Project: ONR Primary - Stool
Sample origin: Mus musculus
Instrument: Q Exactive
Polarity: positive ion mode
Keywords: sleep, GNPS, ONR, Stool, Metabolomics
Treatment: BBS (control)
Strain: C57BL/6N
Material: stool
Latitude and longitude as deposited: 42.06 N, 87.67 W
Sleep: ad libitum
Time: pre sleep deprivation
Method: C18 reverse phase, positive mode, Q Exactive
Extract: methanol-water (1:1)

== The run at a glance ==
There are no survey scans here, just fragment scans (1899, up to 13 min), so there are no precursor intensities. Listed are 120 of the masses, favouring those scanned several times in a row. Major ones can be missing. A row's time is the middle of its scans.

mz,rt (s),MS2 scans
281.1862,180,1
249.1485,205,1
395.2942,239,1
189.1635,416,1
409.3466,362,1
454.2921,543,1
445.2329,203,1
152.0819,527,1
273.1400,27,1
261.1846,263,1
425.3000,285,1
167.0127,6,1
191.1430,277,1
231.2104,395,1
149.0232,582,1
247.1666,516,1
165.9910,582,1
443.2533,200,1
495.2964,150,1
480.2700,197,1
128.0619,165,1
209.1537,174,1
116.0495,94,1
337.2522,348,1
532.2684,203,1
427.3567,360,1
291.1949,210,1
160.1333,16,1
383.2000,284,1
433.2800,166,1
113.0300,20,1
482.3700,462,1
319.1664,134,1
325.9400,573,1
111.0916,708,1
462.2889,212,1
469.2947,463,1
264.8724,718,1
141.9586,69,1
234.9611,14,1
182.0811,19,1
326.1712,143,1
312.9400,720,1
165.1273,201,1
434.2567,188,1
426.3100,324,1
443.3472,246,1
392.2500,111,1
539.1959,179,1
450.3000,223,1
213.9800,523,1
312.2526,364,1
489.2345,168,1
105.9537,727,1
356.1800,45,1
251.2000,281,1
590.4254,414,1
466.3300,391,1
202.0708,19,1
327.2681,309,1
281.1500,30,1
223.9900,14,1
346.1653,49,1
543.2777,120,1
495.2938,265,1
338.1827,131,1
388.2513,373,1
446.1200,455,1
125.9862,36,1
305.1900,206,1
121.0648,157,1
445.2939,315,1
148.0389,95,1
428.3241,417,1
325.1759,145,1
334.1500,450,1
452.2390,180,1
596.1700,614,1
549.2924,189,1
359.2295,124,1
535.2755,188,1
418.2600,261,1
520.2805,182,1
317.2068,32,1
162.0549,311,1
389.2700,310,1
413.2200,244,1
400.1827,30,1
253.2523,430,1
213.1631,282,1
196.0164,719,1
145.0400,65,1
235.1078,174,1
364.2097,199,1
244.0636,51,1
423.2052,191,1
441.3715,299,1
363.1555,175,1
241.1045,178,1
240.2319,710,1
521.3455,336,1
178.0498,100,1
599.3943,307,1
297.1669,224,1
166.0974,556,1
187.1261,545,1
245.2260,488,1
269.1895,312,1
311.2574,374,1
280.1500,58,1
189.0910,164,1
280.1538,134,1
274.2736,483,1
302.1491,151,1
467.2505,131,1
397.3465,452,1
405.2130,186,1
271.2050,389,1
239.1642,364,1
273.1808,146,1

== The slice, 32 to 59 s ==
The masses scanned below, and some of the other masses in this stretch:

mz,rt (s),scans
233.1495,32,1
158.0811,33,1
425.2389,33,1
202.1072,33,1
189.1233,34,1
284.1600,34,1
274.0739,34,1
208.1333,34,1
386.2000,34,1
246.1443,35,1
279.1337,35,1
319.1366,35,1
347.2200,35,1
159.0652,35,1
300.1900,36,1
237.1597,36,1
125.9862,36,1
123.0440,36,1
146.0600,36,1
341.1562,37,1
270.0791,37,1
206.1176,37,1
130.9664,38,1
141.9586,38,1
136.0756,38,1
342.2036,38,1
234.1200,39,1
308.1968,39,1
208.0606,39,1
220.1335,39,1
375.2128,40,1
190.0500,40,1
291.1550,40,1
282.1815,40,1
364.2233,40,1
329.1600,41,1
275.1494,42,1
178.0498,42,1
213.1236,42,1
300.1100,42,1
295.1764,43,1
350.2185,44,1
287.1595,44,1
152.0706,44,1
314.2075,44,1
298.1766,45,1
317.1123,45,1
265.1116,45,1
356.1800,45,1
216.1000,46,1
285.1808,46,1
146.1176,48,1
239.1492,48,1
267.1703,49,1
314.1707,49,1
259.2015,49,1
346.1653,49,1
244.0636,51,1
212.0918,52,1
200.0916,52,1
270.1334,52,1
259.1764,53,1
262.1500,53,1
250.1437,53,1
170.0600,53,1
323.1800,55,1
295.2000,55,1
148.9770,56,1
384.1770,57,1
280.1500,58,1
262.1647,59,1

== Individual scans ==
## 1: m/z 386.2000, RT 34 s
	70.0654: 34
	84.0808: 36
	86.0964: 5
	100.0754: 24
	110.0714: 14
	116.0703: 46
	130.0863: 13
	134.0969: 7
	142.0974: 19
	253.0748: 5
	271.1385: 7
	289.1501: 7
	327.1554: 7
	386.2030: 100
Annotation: Low-mass fragments fit 142.0974 C6H12N3O+, 134.0969 C9H12N+, 130.0863 C6H12NO2+, 116.0703 C5H10NO2+, 110.0714 C5H8N3+, 86.0964 C5H12N+, 84.0808 C5H10N+, 70.0654 C4H8N+. Commonly read as 110.0714 (histidine immonium), 84.0808 (lysine or pipecolate immonium), 70.0654 (proline immonium), though other structures fit. No confident formula. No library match.

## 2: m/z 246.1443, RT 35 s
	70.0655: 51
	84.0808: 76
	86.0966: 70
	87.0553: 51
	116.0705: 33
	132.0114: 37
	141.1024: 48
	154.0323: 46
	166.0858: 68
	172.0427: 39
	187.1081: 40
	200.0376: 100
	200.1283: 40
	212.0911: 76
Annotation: Low-mass fragments fit 141.1024 C7H13N2O+, 116.0705 C5H10NO2+, 87.0553 C3H7N2O+, 86.0966 C5H12N+, 84.0808 C5H10N+, 70.0655 C4H8N+. Commonly read as 86.0966 (leucine or isoleucine immonium), 84.0808 (lysine or pipecolate immonium), 70.0655 (proline immonium), though other structures fit. No confident formula. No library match.

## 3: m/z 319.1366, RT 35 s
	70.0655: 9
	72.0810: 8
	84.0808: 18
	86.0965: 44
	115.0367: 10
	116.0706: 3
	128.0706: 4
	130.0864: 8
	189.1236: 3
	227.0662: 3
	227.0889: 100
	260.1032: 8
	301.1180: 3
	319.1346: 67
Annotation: Low-mass fragments fit 130.0864 C6H12NO2+, 86.0965 C5H12N+, 84.0808 C5H10N+, 72.0810 C4H10N+, 70.0655 C4H8N+. Commonly read as 86.0965 (leucine or isoleucine immonium), 84.0808 (lysine or pipecolate immonium), though other structures fit. No confident formula. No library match.

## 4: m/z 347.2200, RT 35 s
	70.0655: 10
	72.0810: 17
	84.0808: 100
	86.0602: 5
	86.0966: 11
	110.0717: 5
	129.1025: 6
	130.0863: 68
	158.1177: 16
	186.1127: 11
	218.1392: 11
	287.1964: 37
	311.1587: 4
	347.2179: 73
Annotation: Best ion formula, uncertain: C16H31N2O6+.
Fragment ions: 70.0655 = C4H8N+ | 72.0810 = C4H10N+ | 84.0808 = C5H10N+ | 86.0602 = C4H8NO+ | 86.0966 = C5H12N+ | 129.1025 = C6H13N2O+ | 130.0863 = C6H12NO2+ | 158.1177 = C8H16NO2+ (C8H15NO4 lost) | 186.1127 = C9H16NO3+ (C7H15NO3 lost) | 218.1392 = C10H20NO4+ (C6H11NO2 lost) | 287.1964 = C14H27N2O4+ (C2H4O2 lost) | 347.2179 = C16H31N2O6+ precursor
Possible structures for C16H30N2O6 [M+H]+ (probability): CC(C)(C)OC(=O)NCCCCC(NC(=O)OC(C)(C)C)C(=O)O (0.34) | something else (0.66)

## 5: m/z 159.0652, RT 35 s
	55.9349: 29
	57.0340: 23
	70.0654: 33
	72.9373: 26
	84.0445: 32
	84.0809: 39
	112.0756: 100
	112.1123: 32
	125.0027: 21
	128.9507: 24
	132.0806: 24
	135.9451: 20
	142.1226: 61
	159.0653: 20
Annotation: Low-mass fragments fit 84.0445 C4H6NO+, 57.0340 C3H5O+. Commonly read as 84.0445 (glutamate or glutamine fragment), though other structures fit. No confident formula. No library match.

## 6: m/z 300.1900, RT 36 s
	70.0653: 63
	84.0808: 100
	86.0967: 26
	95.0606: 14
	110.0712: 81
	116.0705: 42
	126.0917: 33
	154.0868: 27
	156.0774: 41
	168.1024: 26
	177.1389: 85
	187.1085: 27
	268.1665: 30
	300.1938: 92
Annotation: Low-mass fragments fit 116.0705 C5H10NO2+, 110.0712 C5H8N3+, 95.0606 C5H7N2+, 86.0967 C5H12N+, 84.0808 C5H10N+, 70.0653 C4H8N+. Commonly read as 110.0712 (histidine immonium), 86.0967 (leucine or isoleucine immonium), 84.0808 (lysine or pipecolate immonium), though other structures fit. No confident formula. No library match.

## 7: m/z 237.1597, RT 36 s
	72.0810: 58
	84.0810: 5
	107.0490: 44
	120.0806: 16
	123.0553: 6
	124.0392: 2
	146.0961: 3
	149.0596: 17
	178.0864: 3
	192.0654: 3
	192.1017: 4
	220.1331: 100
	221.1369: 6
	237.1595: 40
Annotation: Tentatively N-(4-aminobutyl)-3-(4-hydroxyphenyl)propanimidic acid, NCCCCNC(=O)CCc1ccc(O)cc1 (C13H20N2O2, [M+H]+).
Fragment ions: 72.0810 = C4H10N+ (C9H11NO2 lost) | 84.0810 = C5H10N+ (C8H11NO2 lost) | 107.0490 = C7H7O+ (C6H14N2O lost) | 120.0806 = C8H10N+ (C5H11NO2 lost) | 123.0553 = C6H7N2O+ (C7H14O lost) | 149.0596 = C9H9O2+ (C4H12N2 lost) | 220.1331 = C13H18NO2+ (NH3 lost) | 237.1595 = C13H21N2O2+ precursor
Possible structures for C13H20N2O2 [M+H]+ (probability): N-(4-aminobutyl)-3-(4-hydroxyphenyl)propanimidic acid, NCCCCNC(=O)CCc1ccc(O)cc1 (0.63) | N-(4-aminobutyl)-3-(2-hydroxyphenyl)propanamide, NCCCCNC(=O)CCc1ccccc1O (0.04) | something else (0.33)

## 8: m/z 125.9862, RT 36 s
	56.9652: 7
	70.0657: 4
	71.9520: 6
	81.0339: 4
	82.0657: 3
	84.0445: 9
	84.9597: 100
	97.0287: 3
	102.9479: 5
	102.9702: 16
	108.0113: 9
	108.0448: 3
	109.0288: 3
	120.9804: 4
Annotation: Reads as calcium adduct ion (CaC3H4NO2+).

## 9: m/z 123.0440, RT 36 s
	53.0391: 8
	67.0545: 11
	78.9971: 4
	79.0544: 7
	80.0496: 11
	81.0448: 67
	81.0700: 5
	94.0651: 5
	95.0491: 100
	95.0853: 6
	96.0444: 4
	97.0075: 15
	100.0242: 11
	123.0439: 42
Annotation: C7H7O2+; most likely C7H6O2 as [M+H]+. No structure assigned.
Fragment ions: 53.0391 = C4H5+ (C3H2O2 lost) | 67.0545 = C5H7+ (C2O2 lost) | 79.0544 = C6H7+ (CO2 lost) | 95.0491 = C6H7O+ (CO lost) | 123.0439 = C7H7O2+ precursor
Possible structures for C7H6O2 [M+H]+ (probability): 3-Hydroxybenzaldehyde, O=Cc1cccc(O)c1 (0.07) | 4-hydroxybenzaldehyde, O=Cc1ccc(O)cc1 (0.05) | 2-Hydroxybenzaldehyde, O=Cc1ccccc1O (0.04) | something else (0.84)

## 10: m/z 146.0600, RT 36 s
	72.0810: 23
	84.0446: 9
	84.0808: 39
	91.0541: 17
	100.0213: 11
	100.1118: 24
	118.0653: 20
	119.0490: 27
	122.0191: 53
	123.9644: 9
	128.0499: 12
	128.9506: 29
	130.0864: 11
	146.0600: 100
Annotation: Best ion formula, uncertain: C9H8NO+. Possibly formed in the source. Some main peaks are unassigned, so the spectrum may be mixed.

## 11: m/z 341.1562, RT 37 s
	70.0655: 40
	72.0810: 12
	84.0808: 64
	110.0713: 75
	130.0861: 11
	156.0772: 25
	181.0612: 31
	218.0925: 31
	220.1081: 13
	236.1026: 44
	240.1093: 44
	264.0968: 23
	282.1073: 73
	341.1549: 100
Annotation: Low-mass fragments fit 130.0861 C6H12NO2+, 110.0713 C5H8N3+, 84.0808 C5H10N+, 72.0810 C4H10N+, 70.0655 C4H8N+. Commonly read as 110.0713 (histidine immonium), 84.0808 (lysine or pipecolate immonium), 70.0655 (proline immonium), though other structures fit. Candidate ion formulas, none certain: C13H21N6O5+ 0.18. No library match.

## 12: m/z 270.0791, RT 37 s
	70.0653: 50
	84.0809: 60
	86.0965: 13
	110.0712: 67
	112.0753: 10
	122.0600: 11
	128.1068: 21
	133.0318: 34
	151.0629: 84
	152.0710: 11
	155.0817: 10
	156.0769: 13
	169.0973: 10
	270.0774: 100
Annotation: Low-mass fragments fit 152.0710 C8H10NO2+, 128.1068 C7H14NO+, 122.0600 C7H8NO+, 86.0965 C5H12N+, 84.0809 C5H10N+, 70.0653 C4H8N+. Commonly read as 86.0965 (leucine or isoleucine immonium), 84.0809 (lysine or pipecolate immonium), 70.0653 (proline immonium), though other structures fit. No confident formula. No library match.

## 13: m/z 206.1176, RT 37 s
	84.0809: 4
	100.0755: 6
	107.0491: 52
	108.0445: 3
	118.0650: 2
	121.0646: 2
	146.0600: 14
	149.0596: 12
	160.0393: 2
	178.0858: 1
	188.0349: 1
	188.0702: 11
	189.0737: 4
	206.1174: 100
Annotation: Tentatively N-cyclopropyl-3-(4-hydroxyphenyl)propanamide, O=C(CCc1ccc(O)cc1)NC1CC1 (C12H15NO2, [M+H]+).
Fragment ions: 84.0809 = C5H10N+ (C7H6O2 lost) | 100.0755 = C5H10NO+ (C7H6O lost) | 107.0491 = C7H7O+ (C5H9NO lost) | 108.0445 = C6H6NO+ (C6H10O lost) | 146.0600 = C9H8NO+ (C3H8O lost) | 149.0596 = C9H9O2+ (C3H7N lost) | 206.1174 = C12H16NO2+ precursor
Possible structures for C12H15NO2 [M+H]+ (probability): N-cyclopropyl-3-(4-hydroxyphenyl)propanamide, O=C(CCc1ccc(O)cc1)NC1CC1 (0.53) | something else (0.47)

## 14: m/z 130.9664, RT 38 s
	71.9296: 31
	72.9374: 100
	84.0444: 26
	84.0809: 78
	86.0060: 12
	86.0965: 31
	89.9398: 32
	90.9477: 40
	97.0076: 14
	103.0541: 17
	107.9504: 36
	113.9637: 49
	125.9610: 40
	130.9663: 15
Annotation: Likely inorganic or metal-containing ion.

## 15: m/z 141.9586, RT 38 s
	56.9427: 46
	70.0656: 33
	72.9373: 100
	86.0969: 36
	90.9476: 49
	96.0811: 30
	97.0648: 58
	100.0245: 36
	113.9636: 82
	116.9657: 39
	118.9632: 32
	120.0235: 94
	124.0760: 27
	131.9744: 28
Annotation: Reads as iron adduct ion (FeC3H4NO2+).

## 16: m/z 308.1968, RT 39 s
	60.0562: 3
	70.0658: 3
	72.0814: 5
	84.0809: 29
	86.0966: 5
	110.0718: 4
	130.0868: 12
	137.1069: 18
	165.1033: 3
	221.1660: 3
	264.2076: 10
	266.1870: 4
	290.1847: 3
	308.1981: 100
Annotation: Best ion formula, uncertain: C16H26N3O3+.
Fragment ions: 70.0658 = C4H8N+ | 72.0814 = C4H10N+ | 84.0809 = C5H10N+ | 86.0966 = C5H12N+ | 110.0718 = C5H8N3+ (C11H18O3 lost) | 130.0868 = C6H12NO2+ (C10H14N2O lost) | 137.1069 = C8H13N2+ (C8H13NO3 lost) | 264.2076 = C15H26N3O+ (CO2 lost) | 266.1870 = C14H24N3O2+ (C2H2O lost) | 308.1981 = C16H26N3O3+ precursor

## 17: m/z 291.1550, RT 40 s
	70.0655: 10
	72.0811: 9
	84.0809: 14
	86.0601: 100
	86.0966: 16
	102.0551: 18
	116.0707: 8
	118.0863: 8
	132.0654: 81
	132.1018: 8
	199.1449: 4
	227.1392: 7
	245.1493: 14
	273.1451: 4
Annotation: C12H23N2O6+; most likely C12H22N2O6 as [M+H]+. No structure assigned. Likely class: Carboxylic acids and derivatives.
Fragment ions: 70.0655 = C4H8N+ | 72.0811 = C4H10N+ | 84.0809 = C5H10N+ | 86.0601 = C4H8NO+ | 86.0966 = C5H12N+ | 102.0551 = C4H8NO2+ (C8H15NO4 lost) | 116.0707 = C5H10NO2+ (C7H13NO4 lost) | 118.0863 = C5H12NO2+ (C7H11NO4 lost) | 132.0654 = C5H10NO3+ (C7H13NO3 lost) | 132.1018 = C6H14NO2+ (C6H9NO4 lost) | 227.1392 = C11H19N2O3+ (CH2O2 + H2O lost) | 245.1493 = C11H21N2O4+ (CH2O2 lost)
Possible structures for C12H22N2O6 [M+H]+ (probability): CCC(C)C(NC(=O)CNC(C(=O)O)C(C)O)C(=O)O (in silico) (0.07) | CC(C)CC(NC(=O)CNC(C(=O)O)C(C)O)C(=O)O (in silico) (0.06) | something else (0.87)

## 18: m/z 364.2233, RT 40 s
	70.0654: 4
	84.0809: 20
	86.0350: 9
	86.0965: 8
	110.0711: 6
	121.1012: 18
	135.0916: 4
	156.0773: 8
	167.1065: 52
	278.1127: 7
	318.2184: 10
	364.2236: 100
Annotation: Ion C19H30N3O4+; neutral C19H29N3O4, RDBE 7; structure open.
Fragment ions: 70.0654 = C4H8N+ | 84.0809 = C5H10N+ | 86.0965 = C5H12N+ | 110.0711 = C5H8N3+ | 121.1012 = C9H13+ | 135.0916 = C8H11N2+ | 156.0773 = C6H10N3O2+ | 167.1065 = C10H15O2+ (C9H15N3O2 lost) | 278.1127 = C13H16N3O4+ (C6H14 lost) | 318.2184 = C18H28N3O2+ (CH2O2 lost) | 364.2236 = C19H30N3O4+ precursor

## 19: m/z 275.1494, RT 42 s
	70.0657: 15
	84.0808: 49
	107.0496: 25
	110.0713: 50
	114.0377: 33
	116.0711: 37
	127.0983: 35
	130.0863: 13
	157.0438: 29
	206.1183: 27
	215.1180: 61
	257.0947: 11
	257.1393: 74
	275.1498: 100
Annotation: The ion is C14H19N4O2+.
Fragment ions: 70.0657 = C4H8N+ | 84.0808 = C5H10N+ (C9H9N3O2 lost) | 107.0496 = C7H7O+ (C7H12N4O lost) | 110.0713 = C5H8N3+ (C9H11NO2 lost) | 116.0711 = C5H10NO2+ (C9H9N3 lost) | 127.0983 = C5H11N4+ (C9H8O2 lost) | 130.0863 = C6H12NO2+ (C8H7N3 lost) | 206.1183 = C12H16NO2+ (C2H3N3 lost) | 215.1180 = C13H15N2O+ (CH4N2O lost) | 257.1393 = C14H17N4O+ (H2O lost) | 275.1498 = C14H19N4O2+ precursor

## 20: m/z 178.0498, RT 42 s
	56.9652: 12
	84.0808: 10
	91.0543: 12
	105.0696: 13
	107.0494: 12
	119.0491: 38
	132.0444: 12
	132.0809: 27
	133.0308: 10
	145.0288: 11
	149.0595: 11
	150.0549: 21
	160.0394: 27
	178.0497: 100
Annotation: The ion is C9H8NO3+.

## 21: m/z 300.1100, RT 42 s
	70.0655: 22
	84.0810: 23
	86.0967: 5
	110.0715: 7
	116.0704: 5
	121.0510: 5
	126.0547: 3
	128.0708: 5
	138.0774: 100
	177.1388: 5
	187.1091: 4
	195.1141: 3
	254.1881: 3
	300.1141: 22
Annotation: Low-mass fragments fit 138.0774 C5H8N5+, 128.0708 C6H10NO2+, 121.0510 C5H5N4+, 116.0704 C5H10NO2+, 110.0715 C5H8N3+, 84.0810 C5H10N+, 70.0655 C4H8N+. Commonly read as 84.0810 (lysine or pipecolate immonium), 70.0655 (proline immonium), though other structures fit. No confident formula. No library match.

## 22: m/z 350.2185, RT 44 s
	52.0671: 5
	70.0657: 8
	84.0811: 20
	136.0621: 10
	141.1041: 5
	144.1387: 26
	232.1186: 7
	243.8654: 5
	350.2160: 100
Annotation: Low-mass fragments fit 144.1387 C8H18NO+, 84.0811 C5H10N+, 70.0657 C4H8N+. Commonly read as 84.0811 (lysine or pipecolate immonium), 70.0657 (proline immonium), though other structures fit. No confident formula. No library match.

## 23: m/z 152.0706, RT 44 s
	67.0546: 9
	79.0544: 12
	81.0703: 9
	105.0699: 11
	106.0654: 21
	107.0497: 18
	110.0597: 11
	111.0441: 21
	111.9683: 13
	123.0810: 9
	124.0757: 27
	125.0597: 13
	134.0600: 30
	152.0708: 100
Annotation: The ion is C8H10NO2+.
Fragment ions: 67.0546 = C5H7+ (C3H3NO2 lost) | 79.0544 = C6H7+ (C2H3NO2 lost) | 81.0703 = C6H9+ (C2HNO2 lost) | 106.0654 = C7H8N+ (CH2O2 lost) | 107.0497 = C7H7O+ (CH3NO lost) | 110.0597 = C6H8NO+ (C2H2O lost) | 111.0441 = C6H7O2+ (C2H3N lost) | 124.0757 = C7H10NO+ (CO lost) | 125.0597 = C7H9O2+ (HCN lost) | 134.0600 = C8H8NO+ (H2O lost) | 152.0708 = C8H10NO2+ precursor

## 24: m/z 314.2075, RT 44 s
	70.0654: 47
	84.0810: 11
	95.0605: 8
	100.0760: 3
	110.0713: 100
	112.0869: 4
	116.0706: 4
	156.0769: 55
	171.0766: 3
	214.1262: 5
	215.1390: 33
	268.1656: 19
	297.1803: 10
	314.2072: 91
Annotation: C15H28N3O4+ fits the precursor's mass; [M+H]+ of C15H27N3O4. Structure not assigned.
Fragment ions: 70.0654 = C4H8N+ | 84.0810 = C5H10N+ | 95.0605 = C5H7N2+ | 110.0713 = C5H8N3+ | 156.0769 = C6H10N3O2+ (C9H18O2 lost) | 215.1390 = C10H19N2O3+ (C5H9NO lost) | 268.1656 = C13H22N3O3+ (C2H6O lost) | 297.1803 = C15H25N2O4+ (NH3 lost) | 314.2072 = C15H28N3O4+ precursor

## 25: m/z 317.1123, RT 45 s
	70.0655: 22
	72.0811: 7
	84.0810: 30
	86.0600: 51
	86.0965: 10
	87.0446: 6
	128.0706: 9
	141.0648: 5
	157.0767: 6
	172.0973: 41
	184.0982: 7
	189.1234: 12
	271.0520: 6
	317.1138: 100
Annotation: Candidate ion formulas, none certain: C16H17N2O5+ 0.52. The first would be C16H16N2O5 as [M+H]+. If C16H17N2O5+: peaks explained: 157.0767 C10H9N2+, 128.0706 C6H10NO2+, 87.0446 C4H7O2+, 86.0600 C4H8NO+, 84.0810 C5H10N+, 72.0811 C4H10N+, 70.0655 C4H8N+. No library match.

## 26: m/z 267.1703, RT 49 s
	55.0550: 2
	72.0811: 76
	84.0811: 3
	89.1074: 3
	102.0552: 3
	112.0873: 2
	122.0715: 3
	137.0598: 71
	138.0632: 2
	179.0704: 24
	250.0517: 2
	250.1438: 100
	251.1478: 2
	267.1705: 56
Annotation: Likely COc1cc(CCC(=O)NCCCCN)ccc1O (C14H22N2O3, [M+H]+). Likely class: Phenols.
Fragment ions: 72.0811 = C4H10N+ (piece *CCCCN) | 137.0598 = C8H9O2+ (piece *Cc1ccc(O)c(OC)c1) | 179.0704 = C10H11O3+ (piece *C(=O)CCc1ccc(O)c(OC)c1) | 250.1438 = C14H20NO3+ (NH3 lost) | 267.1705 = C14H23N2O3+ precursor
Possible structures for C14H22N2O3 [M+H]+ (probability): COc1cc(CCC(=O)NCCCCN)ccc1O (0.77) | something else (0.23)

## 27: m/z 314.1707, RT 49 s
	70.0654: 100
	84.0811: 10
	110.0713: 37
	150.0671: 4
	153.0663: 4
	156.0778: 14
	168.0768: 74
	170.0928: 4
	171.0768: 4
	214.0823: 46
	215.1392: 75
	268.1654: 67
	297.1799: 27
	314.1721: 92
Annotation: C14H24N3O5+; most likely C14H23N3O5 as [M+H]+. No structure assigned. Likely class: Carboxylic acids and derivatives.
Fragment ions: 70.0654 = C4H8N+ | 84.0811 = C5H10N+ | 110.0713 = C5H8N3+ | 150.0671 = C7H8N3O+ (C7H16O4 lost) | 153.0663 = C7H9N2O2+ (C7H15NO3 lost) | 168.0768 = C7H10N3O2+ (C7H14O3 lost) | 214.0823 = C8H12N3O4+ (C6H12O lost) | 215.1392 = C10H19N2O3+ (C4H5NO2 lost) | 268.1654 = C13H22N3O3+ (CH2O2 lost) | 314.1721 = C14H24N3O5+ precursor

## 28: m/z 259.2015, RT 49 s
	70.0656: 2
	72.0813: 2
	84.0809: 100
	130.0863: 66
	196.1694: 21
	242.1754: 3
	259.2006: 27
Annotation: C13H27N2O3+; most likely C13H26N2O3 as [M+H]+. No structure assigned. Likely class: Carboxylic acids and derivatives.
Fragment ions: 84.0809 = C5H10N+ (C8H17NO3 lost) | 130.0863 = C6H12NO2+ (C7H15NO lost) | 196.1694 = C12H22NO+ (CH5NO2 lost) | 259.2006 = C13H27N2O3+ precursor

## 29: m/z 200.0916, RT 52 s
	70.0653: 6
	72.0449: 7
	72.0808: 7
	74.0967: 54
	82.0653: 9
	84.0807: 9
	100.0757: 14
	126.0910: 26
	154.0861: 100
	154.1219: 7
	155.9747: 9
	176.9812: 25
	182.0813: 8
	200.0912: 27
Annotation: The ion is C9H14NO4+.
Fragment ions: 70.0653 = C4H8N+ (C5H6O4 lost) | 72.0449 = C3H6NO+ (C6H8O3 lost) | 72.0808 = C4H10N+ (C5H4O4 lost) | 82.0653 = C5H8N+ (C4H6O4 lost) | 84.0807 = C5H10N+ (C4H4O4 lost) | 100.0757 = C5H10NO+ (C4H4O3 lost) | 126.0910 = C7H12NO+ (C2H2O3 lost) | 154.0861 = C8H12NO2+ (CH2O2 lost) | 182.0813 = C9H12NO3+ (H2O lost) | 200.0912 = C9H14NO4+ precursor
Possible structures for C9H13NO4 [M+H]+ (probability): 1-(2-oxopropanoyl)piperidine-2-carboxylic acid, CC(=O)C(=O)N1CCCCC1C(=O)O (0.24) | 1-(2-oxobutanoyl)pyrrolidine-2-carboxylic acid, CCC(=O)C(=O)N1CCCC1C(=O)O (0.06) | something else (0.70)

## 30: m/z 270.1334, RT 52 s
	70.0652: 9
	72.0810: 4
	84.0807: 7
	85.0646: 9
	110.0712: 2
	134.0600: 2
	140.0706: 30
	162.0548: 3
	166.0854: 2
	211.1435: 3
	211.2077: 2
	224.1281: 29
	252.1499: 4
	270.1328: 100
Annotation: Best ion formula, uncertain: C13H20NO5+.
Fragment ions: 70.0652 = C4H8N+ | 72.0810 = C4H10N+ (C9H10O5 lost) | 84.0807 = C5H10N+ (C8H10O5 lost) | 85.0646 = C5H9O+ (C8H11NO4 lost) | 134.0600 = C8H8NO+ (C5H12O4 lost) | 140.0706 = C7H10NO2+ (C6H10O3 lost) | 166.0854 = C9H12NO2+ (C4H8O3 lost) | 224.1281 = C12H18NO3+ (CH2O2 lost) | 270.1328 = C13H20NO5+ precursor

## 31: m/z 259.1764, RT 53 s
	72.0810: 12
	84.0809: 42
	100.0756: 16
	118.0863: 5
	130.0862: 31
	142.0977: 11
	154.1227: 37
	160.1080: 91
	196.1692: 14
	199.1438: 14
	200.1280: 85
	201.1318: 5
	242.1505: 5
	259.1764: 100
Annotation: C11H23N4O3+; most likely C11H22N4O3 as [M+H]+. No structure assigned. Likely class: Carboxylic acids and derivatives.
Fragment ions: 72.0810 = C4H10N+ (C7H13N3O3 lost) | 84.0809 = C5H10N+ (C6H13N3O3 lost) | 100.0756 = C5H10NO+ (C6H13N3O2 lost) | 118.0863 = C5H12NO2+ (C6H11N3O lost) | 130.0862 = C6H12NO2+ (C5H11N3O lost) | 142.0977 = C6H12N3O+ (C5H11NO2 lost) | 154.1227 = C9H16NO+ (C2H7N3O2 lost) | 160.1080 = C6H14N3O2+ (C5H9NO lost) | 199.1438 = C10H19N2O2+ (CH4N2O lost) | 200.1280 = C10H18NO3+ (CH5N3 lost) | 242.1505 = C11H20N3O3+ (NH3 lost) | 259.1764 = C11H23N4O3+ precursor
Possible structures for C11H22N4O3 [M+H]+ (probability): CC(C)C(NC(=O)CCCCNC(=N)N)C(=O)O (in silico) (0.19) | something else (0.81)

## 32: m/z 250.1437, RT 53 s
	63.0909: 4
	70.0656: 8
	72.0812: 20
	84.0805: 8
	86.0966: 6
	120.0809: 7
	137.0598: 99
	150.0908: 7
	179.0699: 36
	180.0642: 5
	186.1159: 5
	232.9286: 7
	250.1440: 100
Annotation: Comes out with scan 26, and the two masses fit one molecule, C14H22N2O3, as [M+H]+ there and [M+H-NH3]+ here. The ion is then C14H20NO3+.
Fragment ions: 70.0656 = C4H8N+ (C10H12O3 lost) | 72.0812 = C4H10N+ (C10H10O3 lost) | 84.0805 = C5H10N+ (C9H10O3 lost) | 86.0966 = C5H12N+ (C9H8O3 lost) | 120.0809 = C8H10N+ (C6H10O3 lost) | 137.0598 = C8H9O2+ (C6H11NO lost) | 150.0908 = C9H12NO+ (C5H8O2 lost) | 179.0699 = C10H11O3+ (C4H9N lost) | 250.1440 = C14H20NO3+ precursor

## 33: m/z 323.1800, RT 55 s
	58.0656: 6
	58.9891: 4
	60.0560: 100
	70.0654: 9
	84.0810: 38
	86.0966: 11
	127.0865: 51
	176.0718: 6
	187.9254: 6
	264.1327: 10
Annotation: Low-mass fragments fit 127.0865 C6H11N2O+, 86.0966 C5H12N+, 84.0810 C5H10N+, 70.0654 C4H8N+, 58.0656 C3H8N+. Commonly read as 84.0810 (lysine or pipecolate immonium), though other structures fit. No confident formula. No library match.

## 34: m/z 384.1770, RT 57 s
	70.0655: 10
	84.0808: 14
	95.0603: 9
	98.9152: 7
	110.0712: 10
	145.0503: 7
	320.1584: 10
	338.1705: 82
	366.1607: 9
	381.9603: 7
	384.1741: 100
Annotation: Low-mass fragments fit 110.0712 C5H8N3+, 95.0603 C5H7N2+, 84.0808 C5H10N+, 70.0655 C4H8N+. Commonly read as 84.0808 (lysine or pipecolate immonium), though other structures fit. Candidate ion formulas, none certain: C17H26N3O7+ 0.32. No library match.

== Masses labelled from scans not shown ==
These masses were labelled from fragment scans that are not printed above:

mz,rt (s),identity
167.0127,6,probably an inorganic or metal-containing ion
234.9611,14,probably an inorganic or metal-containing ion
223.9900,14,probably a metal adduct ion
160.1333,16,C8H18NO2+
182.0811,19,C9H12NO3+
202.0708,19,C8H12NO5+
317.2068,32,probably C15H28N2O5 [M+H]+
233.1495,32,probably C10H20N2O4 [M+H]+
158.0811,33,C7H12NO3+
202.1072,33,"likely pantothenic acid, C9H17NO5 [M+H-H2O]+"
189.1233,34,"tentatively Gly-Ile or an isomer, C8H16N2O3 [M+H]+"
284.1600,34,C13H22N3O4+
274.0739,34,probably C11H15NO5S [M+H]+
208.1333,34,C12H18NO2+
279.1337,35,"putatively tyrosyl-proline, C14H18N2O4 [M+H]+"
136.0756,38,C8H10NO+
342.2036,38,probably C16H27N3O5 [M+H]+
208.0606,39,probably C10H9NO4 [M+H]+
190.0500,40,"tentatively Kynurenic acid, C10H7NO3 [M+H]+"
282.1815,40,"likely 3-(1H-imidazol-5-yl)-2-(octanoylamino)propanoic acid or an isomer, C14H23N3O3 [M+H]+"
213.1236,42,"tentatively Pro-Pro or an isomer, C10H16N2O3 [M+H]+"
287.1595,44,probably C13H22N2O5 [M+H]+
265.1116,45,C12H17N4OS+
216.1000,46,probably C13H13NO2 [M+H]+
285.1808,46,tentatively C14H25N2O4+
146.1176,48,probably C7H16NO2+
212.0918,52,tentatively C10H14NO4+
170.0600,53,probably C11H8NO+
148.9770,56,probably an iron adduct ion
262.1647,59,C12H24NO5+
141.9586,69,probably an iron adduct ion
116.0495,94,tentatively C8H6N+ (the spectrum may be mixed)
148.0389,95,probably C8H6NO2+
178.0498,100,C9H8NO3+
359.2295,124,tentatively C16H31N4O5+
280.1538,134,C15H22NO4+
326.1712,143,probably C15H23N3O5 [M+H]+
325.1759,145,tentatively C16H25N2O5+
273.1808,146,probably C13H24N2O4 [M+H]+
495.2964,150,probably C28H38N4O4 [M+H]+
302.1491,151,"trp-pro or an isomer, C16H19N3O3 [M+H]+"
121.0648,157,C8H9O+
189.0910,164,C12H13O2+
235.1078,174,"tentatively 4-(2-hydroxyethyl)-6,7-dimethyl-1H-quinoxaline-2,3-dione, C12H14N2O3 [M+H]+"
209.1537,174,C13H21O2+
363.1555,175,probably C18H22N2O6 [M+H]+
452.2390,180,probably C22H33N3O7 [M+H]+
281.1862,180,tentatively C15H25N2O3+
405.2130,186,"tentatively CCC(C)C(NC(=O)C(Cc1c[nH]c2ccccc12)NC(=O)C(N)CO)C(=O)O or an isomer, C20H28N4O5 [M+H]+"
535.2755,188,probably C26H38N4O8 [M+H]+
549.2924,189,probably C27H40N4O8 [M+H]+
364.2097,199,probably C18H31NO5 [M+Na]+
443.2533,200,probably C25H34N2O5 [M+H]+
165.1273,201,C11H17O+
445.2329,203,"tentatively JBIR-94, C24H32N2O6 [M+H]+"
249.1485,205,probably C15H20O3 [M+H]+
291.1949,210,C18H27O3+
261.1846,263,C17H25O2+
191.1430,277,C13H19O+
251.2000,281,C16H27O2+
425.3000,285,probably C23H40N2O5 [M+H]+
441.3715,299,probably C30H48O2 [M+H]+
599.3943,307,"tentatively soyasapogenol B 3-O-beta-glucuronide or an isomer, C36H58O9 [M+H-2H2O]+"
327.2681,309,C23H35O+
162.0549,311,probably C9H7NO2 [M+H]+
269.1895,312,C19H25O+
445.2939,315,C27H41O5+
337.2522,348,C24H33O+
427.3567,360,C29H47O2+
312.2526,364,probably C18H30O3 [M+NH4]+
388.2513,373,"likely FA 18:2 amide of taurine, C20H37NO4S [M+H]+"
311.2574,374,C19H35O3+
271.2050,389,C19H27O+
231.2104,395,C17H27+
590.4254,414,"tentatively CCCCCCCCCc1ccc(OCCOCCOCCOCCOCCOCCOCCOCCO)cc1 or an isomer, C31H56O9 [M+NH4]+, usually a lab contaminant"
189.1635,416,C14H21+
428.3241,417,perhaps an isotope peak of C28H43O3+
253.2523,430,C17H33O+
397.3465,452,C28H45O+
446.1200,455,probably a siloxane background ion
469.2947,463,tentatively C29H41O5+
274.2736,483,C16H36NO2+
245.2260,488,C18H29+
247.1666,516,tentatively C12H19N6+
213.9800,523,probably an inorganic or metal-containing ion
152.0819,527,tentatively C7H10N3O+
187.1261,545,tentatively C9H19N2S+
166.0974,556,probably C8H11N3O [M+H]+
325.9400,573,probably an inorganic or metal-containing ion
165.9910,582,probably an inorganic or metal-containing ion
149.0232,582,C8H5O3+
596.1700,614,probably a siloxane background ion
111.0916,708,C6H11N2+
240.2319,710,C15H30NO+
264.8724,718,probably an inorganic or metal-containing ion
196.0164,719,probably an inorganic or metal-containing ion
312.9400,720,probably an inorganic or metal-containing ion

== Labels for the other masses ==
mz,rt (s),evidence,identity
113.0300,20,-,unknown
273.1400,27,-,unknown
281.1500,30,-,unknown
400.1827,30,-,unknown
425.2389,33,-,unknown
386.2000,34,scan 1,unknown
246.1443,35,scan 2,unknown
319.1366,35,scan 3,unknown
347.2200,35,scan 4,tentatively C16H31N2O6+
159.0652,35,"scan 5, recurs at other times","unknown (perhaps background, or a peak's tail)"
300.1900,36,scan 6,unknown
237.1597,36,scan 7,"tentatively N-(4-aminobutyl)-3-(4-hydroxyphenyl)propanimidic acid, C13H20N2O2 [M+H]+"
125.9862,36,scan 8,probably a calcium adduct ion
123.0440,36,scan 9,probably C7H6O2 [M+H]+
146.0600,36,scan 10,tentatively C9H8NO+ (the spectrum may be mixed)
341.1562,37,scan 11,unknown
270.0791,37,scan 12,unknown
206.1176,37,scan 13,"tentatively N-cyclopropyl-3-(4-hydroxyphenyl)propanamide, C12H15NO2 [M+H]+"
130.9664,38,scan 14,probably an inorganic or metal-containing ion
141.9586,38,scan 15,probably an iron adduct ion
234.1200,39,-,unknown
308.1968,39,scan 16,tentatively C16H26N3O3+
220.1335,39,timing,probably [M+H-NH3]+ of the molecule that gives 237.1597 (C13H20N2O2)
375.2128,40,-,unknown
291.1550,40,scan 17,probably C12H22N2O6 [M+H]+
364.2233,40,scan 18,C19H30N3O4+
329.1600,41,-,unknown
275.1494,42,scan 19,C14H19N4O2+
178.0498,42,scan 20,probably C9H8NO3+
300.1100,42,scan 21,unknown
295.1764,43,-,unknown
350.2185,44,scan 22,unknown
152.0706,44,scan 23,C8H10NO2+
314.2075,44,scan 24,probably C15H27N3O4 [M+H]+
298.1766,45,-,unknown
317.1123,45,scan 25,unknown
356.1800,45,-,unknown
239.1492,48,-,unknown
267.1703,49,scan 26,"likely COc1cc(CCC(=O)NCCCCN)ccc1O, C14H22N2O3 [M+H]+"
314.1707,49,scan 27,probably C14H23N3O5 [M+H]+
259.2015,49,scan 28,probably C13H26N2O3 [M+H]+
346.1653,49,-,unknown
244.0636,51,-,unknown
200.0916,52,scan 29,C9H14NO4+
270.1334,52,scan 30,tentatively C13H20NO5+
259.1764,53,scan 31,probably C11H22N4O3 [M+H]+
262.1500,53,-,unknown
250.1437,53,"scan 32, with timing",probably [M+H-NH3]+ of the molecule that gives 267.1703 (likely COc1cc(CCC(=O)NCCCCN)ccc1O)
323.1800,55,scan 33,unknown
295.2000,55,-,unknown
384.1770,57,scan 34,unknown
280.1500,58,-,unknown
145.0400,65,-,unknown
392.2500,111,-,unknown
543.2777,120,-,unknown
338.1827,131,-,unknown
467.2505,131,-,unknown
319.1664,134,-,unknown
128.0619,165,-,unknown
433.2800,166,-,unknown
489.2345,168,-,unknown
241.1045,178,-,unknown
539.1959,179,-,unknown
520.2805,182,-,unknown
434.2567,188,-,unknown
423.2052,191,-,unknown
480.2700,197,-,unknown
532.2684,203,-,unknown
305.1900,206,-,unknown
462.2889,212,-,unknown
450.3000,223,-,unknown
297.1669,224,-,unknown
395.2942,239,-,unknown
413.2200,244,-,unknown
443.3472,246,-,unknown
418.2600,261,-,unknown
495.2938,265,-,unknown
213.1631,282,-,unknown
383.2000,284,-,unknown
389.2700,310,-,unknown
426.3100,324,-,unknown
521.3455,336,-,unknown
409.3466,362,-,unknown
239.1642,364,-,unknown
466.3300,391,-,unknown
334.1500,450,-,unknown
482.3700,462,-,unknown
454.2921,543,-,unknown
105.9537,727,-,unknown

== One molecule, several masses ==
- At 36 s, 2 masses probably come from one molecule, tentatively N-(4-aminobutyl)-3-(4-hydroxyphenyl)propanimidic acid (C13H20N2O2): 237.1597 [M+H]+ and 220.1335 [M+H-NH3]+.
- At 49 s, 2 masses probably come from one molecule, likely COc1cc(CCC(=O)NCCCCN)ccc1O (C14H22N2O3): 267.1703 [M+H]+ and 250.1437 [M+H-NH3]+.